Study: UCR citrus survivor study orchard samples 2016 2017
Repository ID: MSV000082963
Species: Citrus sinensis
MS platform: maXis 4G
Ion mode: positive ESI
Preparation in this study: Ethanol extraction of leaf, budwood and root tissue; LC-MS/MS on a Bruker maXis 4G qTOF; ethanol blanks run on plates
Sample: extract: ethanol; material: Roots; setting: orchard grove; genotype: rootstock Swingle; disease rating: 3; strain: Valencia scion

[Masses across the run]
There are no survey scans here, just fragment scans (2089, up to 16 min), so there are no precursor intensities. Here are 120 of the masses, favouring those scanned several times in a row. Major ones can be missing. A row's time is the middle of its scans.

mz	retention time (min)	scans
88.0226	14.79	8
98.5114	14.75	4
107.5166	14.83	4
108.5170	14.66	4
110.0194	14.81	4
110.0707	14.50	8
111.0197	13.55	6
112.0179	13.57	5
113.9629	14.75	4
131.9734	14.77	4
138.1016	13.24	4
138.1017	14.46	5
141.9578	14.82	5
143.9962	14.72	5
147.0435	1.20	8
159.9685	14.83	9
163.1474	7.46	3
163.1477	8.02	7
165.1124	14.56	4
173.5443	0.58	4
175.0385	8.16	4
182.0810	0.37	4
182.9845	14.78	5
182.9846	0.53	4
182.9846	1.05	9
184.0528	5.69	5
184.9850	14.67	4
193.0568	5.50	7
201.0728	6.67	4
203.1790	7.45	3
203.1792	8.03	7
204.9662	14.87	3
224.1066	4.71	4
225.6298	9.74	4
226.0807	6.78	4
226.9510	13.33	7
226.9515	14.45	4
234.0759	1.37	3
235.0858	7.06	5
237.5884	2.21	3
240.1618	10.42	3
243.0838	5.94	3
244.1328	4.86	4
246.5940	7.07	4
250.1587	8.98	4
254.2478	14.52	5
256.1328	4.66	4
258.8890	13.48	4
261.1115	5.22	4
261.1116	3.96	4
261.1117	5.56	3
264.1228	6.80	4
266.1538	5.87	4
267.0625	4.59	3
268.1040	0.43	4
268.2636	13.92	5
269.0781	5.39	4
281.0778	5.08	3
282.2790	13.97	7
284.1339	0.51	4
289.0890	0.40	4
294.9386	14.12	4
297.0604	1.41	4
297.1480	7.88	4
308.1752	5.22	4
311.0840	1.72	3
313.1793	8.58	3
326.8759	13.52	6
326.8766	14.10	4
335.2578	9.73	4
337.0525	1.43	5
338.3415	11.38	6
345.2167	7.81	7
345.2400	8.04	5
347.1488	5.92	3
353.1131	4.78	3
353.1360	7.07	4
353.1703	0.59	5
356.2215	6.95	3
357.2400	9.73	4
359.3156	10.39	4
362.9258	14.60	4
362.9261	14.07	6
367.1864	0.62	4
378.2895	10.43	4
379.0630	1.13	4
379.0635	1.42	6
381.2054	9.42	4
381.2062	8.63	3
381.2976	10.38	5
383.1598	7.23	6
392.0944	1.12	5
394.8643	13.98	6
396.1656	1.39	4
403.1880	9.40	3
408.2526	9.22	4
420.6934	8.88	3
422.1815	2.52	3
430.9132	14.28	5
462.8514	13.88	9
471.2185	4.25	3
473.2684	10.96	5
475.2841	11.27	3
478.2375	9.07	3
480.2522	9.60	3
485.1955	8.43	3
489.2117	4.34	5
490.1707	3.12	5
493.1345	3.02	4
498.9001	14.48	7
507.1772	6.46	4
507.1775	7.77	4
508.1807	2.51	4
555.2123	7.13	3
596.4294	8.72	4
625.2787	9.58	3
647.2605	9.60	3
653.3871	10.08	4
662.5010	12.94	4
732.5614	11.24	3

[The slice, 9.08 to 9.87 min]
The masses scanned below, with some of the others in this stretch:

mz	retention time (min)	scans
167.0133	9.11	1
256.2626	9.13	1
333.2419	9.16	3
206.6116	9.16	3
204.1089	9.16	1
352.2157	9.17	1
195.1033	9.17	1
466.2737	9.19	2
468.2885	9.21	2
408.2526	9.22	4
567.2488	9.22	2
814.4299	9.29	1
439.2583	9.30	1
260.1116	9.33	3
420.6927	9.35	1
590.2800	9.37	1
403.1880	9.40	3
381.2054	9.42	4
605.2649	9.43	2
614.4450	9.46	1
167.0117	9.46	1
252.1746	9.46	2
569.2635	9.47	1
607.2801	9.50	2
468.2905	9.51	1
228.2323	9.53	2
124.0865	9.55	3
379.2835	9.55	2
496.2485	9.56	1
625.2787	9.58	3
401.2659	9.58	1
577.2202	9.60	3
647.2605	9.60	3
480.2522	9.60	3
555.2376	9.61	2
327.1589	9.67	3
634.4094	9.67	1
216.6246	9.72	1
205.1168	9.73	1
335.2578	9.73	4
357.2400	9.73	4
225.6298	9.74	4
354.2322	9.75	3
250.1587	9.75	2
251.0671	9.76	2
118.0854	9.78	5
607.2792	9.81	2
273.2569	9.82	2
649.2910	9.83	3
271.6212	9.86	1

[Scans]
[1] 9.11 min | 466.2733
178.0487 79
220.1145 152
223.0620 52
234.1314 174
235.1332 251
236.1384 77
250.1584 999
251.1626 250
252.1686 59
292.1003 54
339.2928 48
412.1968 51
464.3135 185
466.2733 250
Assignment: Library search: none. Tentative formulas, best first: C24H40N3O4S+ 0.11.

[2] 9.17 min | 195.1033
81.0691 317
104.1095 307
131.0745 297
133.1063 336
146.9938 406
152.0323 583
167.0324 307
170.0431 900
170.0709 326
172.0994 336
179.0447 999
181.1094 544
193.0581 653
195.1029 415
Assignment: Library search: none. No confident formula.

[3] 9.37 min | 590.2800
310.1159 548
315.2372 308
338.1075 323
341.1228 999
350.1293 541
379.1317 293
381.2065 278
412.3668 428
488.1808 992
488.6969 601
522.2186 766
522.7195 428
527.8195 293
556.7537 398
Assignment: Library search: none. No confident formula. Mass differences fit C5H8 to 522.2186.

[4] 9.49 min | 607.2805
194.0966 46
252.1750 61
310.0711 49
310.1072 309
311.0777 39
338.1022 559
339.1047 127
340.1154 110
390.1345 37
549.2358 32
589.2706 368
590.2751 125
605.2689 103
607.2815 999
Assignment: Ion formula probably C37H39N2O6+. Estimated probability 0.74.
Peak assignments:
- m/z 194.0966 C14H12N+
- m/z 252.1750 C18H22N+
- m/z 310.0711 C17H12NO5+
- m/z 310.1072 C18H16NO4+
- m/z 338.1022 C19H16NO5+
- m/z 340.1154 C19H18NO5+
- m/z 390.1345 C23H20NO5+
- m/z 549.2358 C34H33N2O5+ (loss of C3H6O)
- m/z 589.2706 C37H37N2O5+ (loss of H2O)
- m/z 607.2815 C37H39N2O6+ precursor

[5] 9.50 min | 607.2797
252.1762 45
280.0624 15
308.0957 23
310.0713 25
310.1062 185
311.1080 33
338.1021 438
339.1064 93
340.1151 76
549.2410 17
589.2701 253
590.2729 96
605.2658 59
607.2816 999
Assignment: Ion formula probably C37H39N2O6+. Estimated probability 0.74.
Peak assignments:
- m/z 310.0713 C17H12NO5+
- m/z 310.1062 C18H16NO4+
- m/z 338.1021 C19H16NO5+
- m/z 340.1151 C19H18NO5+
- m/z 589.2701 C37H37N2O5+ (loss of H2O)
- m/z 607.2816 C37H39N2O6+ precursor

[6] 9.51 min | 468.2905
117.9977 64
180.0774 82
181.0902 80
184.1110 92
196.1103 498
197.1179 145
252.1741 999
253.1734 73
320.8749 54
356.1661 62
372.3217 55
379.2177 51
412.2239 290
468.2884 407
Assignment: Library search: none. Tentative formulas, best first: C22H47NO5PS+ 0.37. Mass differences fit C4H8 to 412.2239.

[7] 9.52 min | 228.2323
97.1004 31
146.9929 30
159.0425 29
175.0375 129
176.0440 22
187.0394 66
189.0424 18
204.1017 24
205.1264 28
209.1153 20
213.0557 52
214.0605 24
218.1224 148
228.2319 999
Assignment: Composition C14H30NO+; not identified further. A better scan would help confirm this.

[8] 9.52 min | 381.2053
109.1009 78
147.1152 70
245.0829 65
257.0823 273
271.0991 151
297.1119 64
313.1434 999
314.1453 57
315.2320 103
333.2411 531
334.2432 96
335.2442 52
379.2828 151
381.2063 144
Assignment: Ion C24H29O4+, likely [M+H]+ of C24H28O4; structure open.

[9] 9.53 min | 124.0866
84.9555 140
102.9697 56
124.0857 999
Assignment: Composition C6H10N3+; not identified further. A better scan would help confirm this.

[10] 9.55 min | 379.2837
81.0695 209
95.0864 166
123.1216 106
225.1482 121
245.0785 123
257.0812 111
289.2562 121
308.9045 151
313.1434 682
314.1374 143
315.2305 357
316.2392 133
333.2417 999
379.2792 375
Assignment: Ion formula probably C23H39O4+. Estimated probability 0.85.
Peak assignments:
- m/z 81.0695 C6H9+
- m/z 95.0864 C7H11+
- m/z 225.1482 C13H21O3+ (loss of C10H18O)
- m/z 315.2305 C21H31O2+
- m/z 333.2417 C21H33O3+ (loss of C2H6O)
- m/z 379.2792 C23H39O4+ precursor
Possible structures for C23H38O4 [M+H]+ (probability):
- Meteneprost, C=C1CC(O)C(C=CC(O)C(C)(C)CCCC)C1CC=CCCCC(=O)O: 11%
- CCOC(=O)C1(C)CCCC2(C)C1CCC13CC(C)(CCC21)C(O)C3CO: 4%
- something else: 85%

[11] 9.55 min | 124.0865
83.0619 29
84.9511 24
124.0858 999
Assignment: Composition C6H10N3+; not identified further. A better scan would help confirm this.

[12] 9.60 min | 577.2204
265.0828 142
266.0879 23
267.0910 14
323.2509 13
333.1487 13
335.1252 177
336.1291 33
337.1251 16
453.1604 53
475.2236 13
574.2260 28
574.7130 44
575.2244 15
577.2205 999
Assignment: Ion C34H34NaO7+, likely [M+Na]+ of C34H34O7; structure open. Estimated probability 0.92. Class: Coumarins and derivatives. A better scan would help confirm this.
Peak assignments:
- m/z 333.1487 C22H21O3+
- m/z 577.2205 C34H34NaO7+ precursor
Possible structures for C34H34O7 [M+Na]+ (probability):
- C=CC(C)(C)c1c2c3c(c4ccc(=O)oc14)OC(C)(C=Cc1c(OC)ccc4ccc(=O)oc14)CC3CC(C)(C)O2: 11%
- C=CC(C)(C)c1c2c3c(c4ccc(=O)oc14)OC(C)(C=Cc1cc4ccc(=O)oc4cc1OC)CC3CC(C)(C)O2 (in silico): 6%
- something else: 83%

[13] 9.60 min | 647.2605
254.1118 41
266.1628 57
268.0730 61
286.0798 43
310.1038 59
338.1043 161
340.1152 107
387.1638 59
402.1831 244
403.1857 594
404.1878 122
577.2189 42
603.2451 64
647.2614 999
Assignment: Ion C38H40NaO8+, likely [M+Na]+ of C38H40O8; structure open. Estimated probability 0.91. Class: Coumarins and derivatives. A better scan would help confirm this.
Possible structures for C38H40O8 [M+Na]+ (probability):
- C=CC(C)(C)c1cc2c(OC3c4c(ccc5ccc(=O)oc45)OC(C)(C)C3O)c3c(c(C(C)(C)C=C)c2oc1=O)OC(C)(C)C=C3: 27%
- something else: 73%

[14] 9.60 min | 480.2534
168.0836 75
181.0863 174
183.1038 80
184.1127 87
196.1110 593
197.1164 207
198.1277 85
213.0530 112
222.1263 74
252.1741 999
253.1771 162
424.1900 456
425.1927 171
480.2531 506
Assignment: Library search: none. Tentative formulas, best first: C24H38N3O5S+ 0.22. Mass differences fit C4H8 to 424.1900.

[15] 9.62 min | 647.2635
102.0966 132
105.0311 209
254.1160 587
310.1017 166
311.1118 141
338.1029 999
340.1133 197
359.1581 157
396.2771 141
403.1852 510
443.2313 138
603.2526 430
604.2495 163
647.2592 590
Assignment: Ion C38H40NaO8+, likely [M+Na]+ of C38H40O8; structure open. A better scan would help confirm this. Estimated probability 0.90.
Peak assignments:
- m/z 105.0311 C5H6NaO+
- m/z 359.1581 C22H24NaO3+
- m/z 403.1852 C24H28NaO4+
- m/z 443.2313 C31H32NaO+
- m/z 647.2592 C38H40NaO8+ precursor
Possible structures for C38H40O8 [M+Na]+ (probability):
- C=CC(C)(C)c1cc2c(OC3c4c(ccc5ccc(=O)oc45)OC(C)(C)C3O)c3c(c(C(C)(C)C=C)c2oc1=O)OC(C)(C)C=C3: 24%
- something else: 76%

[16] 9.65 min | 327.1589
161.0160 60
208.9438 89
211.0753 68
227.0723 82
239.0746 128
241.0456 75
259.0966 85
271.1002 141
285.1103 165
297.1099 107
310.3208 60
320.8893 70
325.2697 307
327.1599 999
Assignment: Ion formula probably C20H23O4+.

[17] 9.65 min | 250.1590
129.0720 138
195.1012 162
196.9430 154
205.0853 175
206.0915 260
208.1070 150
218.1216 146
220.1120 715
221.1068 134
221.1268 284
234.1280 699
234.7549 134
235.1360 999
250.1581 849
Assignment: Ion formula probably C18H20N+.

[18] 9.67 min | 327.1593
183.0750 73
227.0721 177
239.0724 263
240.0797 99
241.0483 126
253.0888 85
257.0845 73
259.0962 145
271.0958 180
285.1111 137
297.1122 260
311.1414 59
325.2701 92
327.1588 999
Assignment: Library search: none. Tentative formulas, best first: C21H19N4+ 0.10. Mass differences fit C3H6 to 285.1111, C4H8 to 271.0958, C5H8 to 259.0962.

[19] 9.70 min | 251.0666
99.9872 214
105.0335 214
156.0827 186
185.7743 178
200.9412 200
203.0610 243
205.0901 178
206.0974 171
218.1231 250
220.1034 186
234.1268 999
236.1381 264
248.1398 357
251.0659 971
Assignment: Composition C14H12NaO3+; not identified further. This ion alone may not settle the call.

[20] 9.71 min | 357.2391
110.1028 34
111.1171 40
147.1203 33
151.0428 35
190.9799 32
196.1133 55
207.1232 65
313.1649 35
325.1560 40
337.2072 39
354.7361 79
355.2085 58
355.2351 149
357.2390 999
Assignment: Composition C21H34NaO3+; not identified further. This ion alone may not settle the call.

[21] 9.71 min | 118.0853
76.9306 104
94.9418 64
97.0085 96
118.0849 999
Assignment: Ion formula probably C5H12NO2+. A better scan would help confirm this.

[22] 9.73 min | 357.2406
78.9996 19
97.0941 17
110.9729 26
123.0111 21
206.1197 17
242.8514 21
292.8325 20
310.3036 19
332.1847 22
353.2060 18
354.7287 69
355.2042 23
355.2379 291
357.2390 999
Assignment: Composition C21H34NaO3+; not identified further. This ion alone may not settle the call.

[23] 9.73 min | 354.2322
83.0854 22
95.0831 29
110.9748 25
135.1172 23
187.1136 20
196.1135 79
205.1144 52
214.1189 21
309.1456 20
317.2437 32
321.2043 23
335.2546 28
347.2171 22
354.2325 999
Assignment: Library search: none. No confident formula. By mass alone: 135.1172 C10H15+, 83.0854 C6H11+.

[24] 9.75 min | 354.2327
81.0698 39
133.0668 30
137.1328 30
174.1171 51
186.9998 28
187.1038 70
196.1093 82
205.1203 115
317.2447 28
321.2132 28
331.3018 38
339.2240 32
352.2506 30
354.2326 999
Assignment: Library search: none. No confident formula. By mass alone: 137.1328 C10H17+, 81.0698 C6H9+.

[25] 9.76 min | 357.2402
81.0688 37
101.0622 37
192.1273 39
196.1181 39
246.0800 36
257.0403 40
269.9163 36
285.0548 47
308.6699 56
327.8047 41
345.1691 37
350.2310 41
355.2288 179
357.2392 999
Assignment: Composition C21H34NaO3+; not identified further. This ion alone may not settle the call.

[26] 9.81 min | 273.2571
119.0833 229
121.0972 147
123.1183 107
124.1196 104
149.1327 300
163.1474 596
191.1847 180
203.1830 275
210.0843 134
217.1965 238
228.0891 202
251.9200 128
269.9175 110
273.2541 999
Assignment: Composition C20H33+; not identified further.

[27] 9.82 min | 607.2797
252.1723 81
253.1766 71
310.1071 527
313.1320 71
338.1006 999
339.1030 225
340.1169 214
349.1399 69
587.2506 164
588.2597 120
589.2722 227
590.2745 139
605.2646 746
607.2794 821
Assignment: Ion formula probably C37H39N2O6+. Estimated probability 0.74.
Peak assignments:
- m/z 252.1723 C18H22N+
- m/z 253.1766 C10H25N2O5+
- m/z 310.1071 C18H16NO4+
- m/z 313.1320 C21H17N2O+
- m/z 338.1006 C19H16NO5+
- m/z 340.1169 C19H18NO5+
- m/z 589.2722 C37H37N2O5+ (loss of H2O)
- m/z 607.2794 C37H39N2O6+ precursor

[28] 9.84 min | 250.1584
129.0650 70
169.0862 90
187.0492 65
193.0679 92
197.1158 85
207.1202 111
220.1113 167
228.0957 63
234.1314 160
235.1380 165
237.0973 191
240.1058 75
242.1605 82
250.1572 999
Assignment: Ion formula probably C18H20N+. A better scan would help confirm this.

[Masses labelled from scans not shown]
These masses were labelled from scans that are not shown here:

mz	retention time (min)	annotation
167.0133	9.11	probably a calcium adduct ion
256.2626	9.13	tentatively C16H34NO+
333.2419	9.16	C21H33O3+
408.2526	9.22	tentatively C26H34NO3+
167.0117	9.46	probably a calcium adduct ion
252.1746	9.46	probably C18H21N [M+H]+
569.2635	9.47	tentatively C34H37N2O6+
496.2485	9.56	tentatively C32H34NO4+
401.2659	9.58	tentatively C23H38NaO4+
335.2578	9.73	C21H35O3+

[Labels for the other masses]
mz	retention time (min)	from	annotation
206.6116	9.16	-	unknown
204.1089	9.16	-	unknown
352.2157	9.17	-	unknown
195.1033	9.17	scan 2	unknown
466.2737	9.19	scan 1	unknown
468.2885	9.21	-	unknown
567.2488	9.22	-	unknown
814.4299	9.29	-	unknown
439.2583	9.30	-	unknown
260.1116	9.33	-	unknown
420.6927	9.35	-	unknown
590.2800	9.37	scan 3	unknown
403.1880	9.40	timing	probably [M+Na]+ of the molecule that gives 381.2054 (C24H28O4)
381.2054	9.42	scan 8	probably C24H28O4 [M+H]+
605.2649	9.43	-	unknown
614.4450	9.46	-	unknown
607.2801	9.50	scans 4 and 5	tentatively C37H39N2O6+
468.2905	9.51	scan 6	unknown
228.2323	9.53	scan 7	probably C14H30NO+
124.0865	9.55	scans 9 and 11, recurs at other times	probably C6H10N3+ (perhaps background, or a peak's tail)
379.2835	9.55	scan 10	tentatively C23H39O4+
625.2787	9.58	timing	probably [M+H]+ of the molecule that gives 647.2605 (C38H40O8)
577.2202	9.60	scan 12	probably C34H34O7 [M+Na]+
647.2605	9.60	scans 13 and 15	probably C38H40O8 [M+Na]+
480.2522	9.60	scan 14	unknown
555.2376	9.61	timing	probably [M+H]+ of the molecule that gives 577.2202 (C34H34O7)
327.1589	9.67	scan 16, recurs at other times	tentatively C20H23O4+ (perhaps background, or a peak's tail)
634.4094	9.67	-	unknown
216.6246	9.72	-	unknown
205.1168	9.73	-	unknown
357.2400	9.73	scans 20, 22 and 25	probably C21H34NaO3+
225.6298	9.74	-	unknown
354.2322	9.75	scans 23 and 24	unknown
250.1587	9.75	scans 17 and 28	tentatively C18H20N+
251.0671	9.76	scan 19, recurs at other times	probably C14H12NaO3+ (perhaps background, or a peak's tail)
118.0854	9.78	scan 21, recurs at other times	tentatively C5H12NO2+ (perhaps background, or a peak's tail)
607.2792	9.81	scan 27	tentatively C37H39N2O6+
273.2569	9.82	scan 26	probably C20H33+
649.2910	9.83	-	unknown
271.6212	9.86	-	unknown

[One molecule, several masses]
- At 9.42 min, 2 masses probably come from one molecule, C24H28O4: 381.2054 [M+H]+ and 403.1880 [M+Na]+.
- At 9.60 min, 2 masses probably come from one molecule, C34H34O7: 577.2202 [M+Na]+ and 555.2376 [M+H]+.
- At 9.60 min, 2 masses probably come from one molecule, C38H40O8: 647.2605 [M+Na]+ and 625.2787 [M+H]+.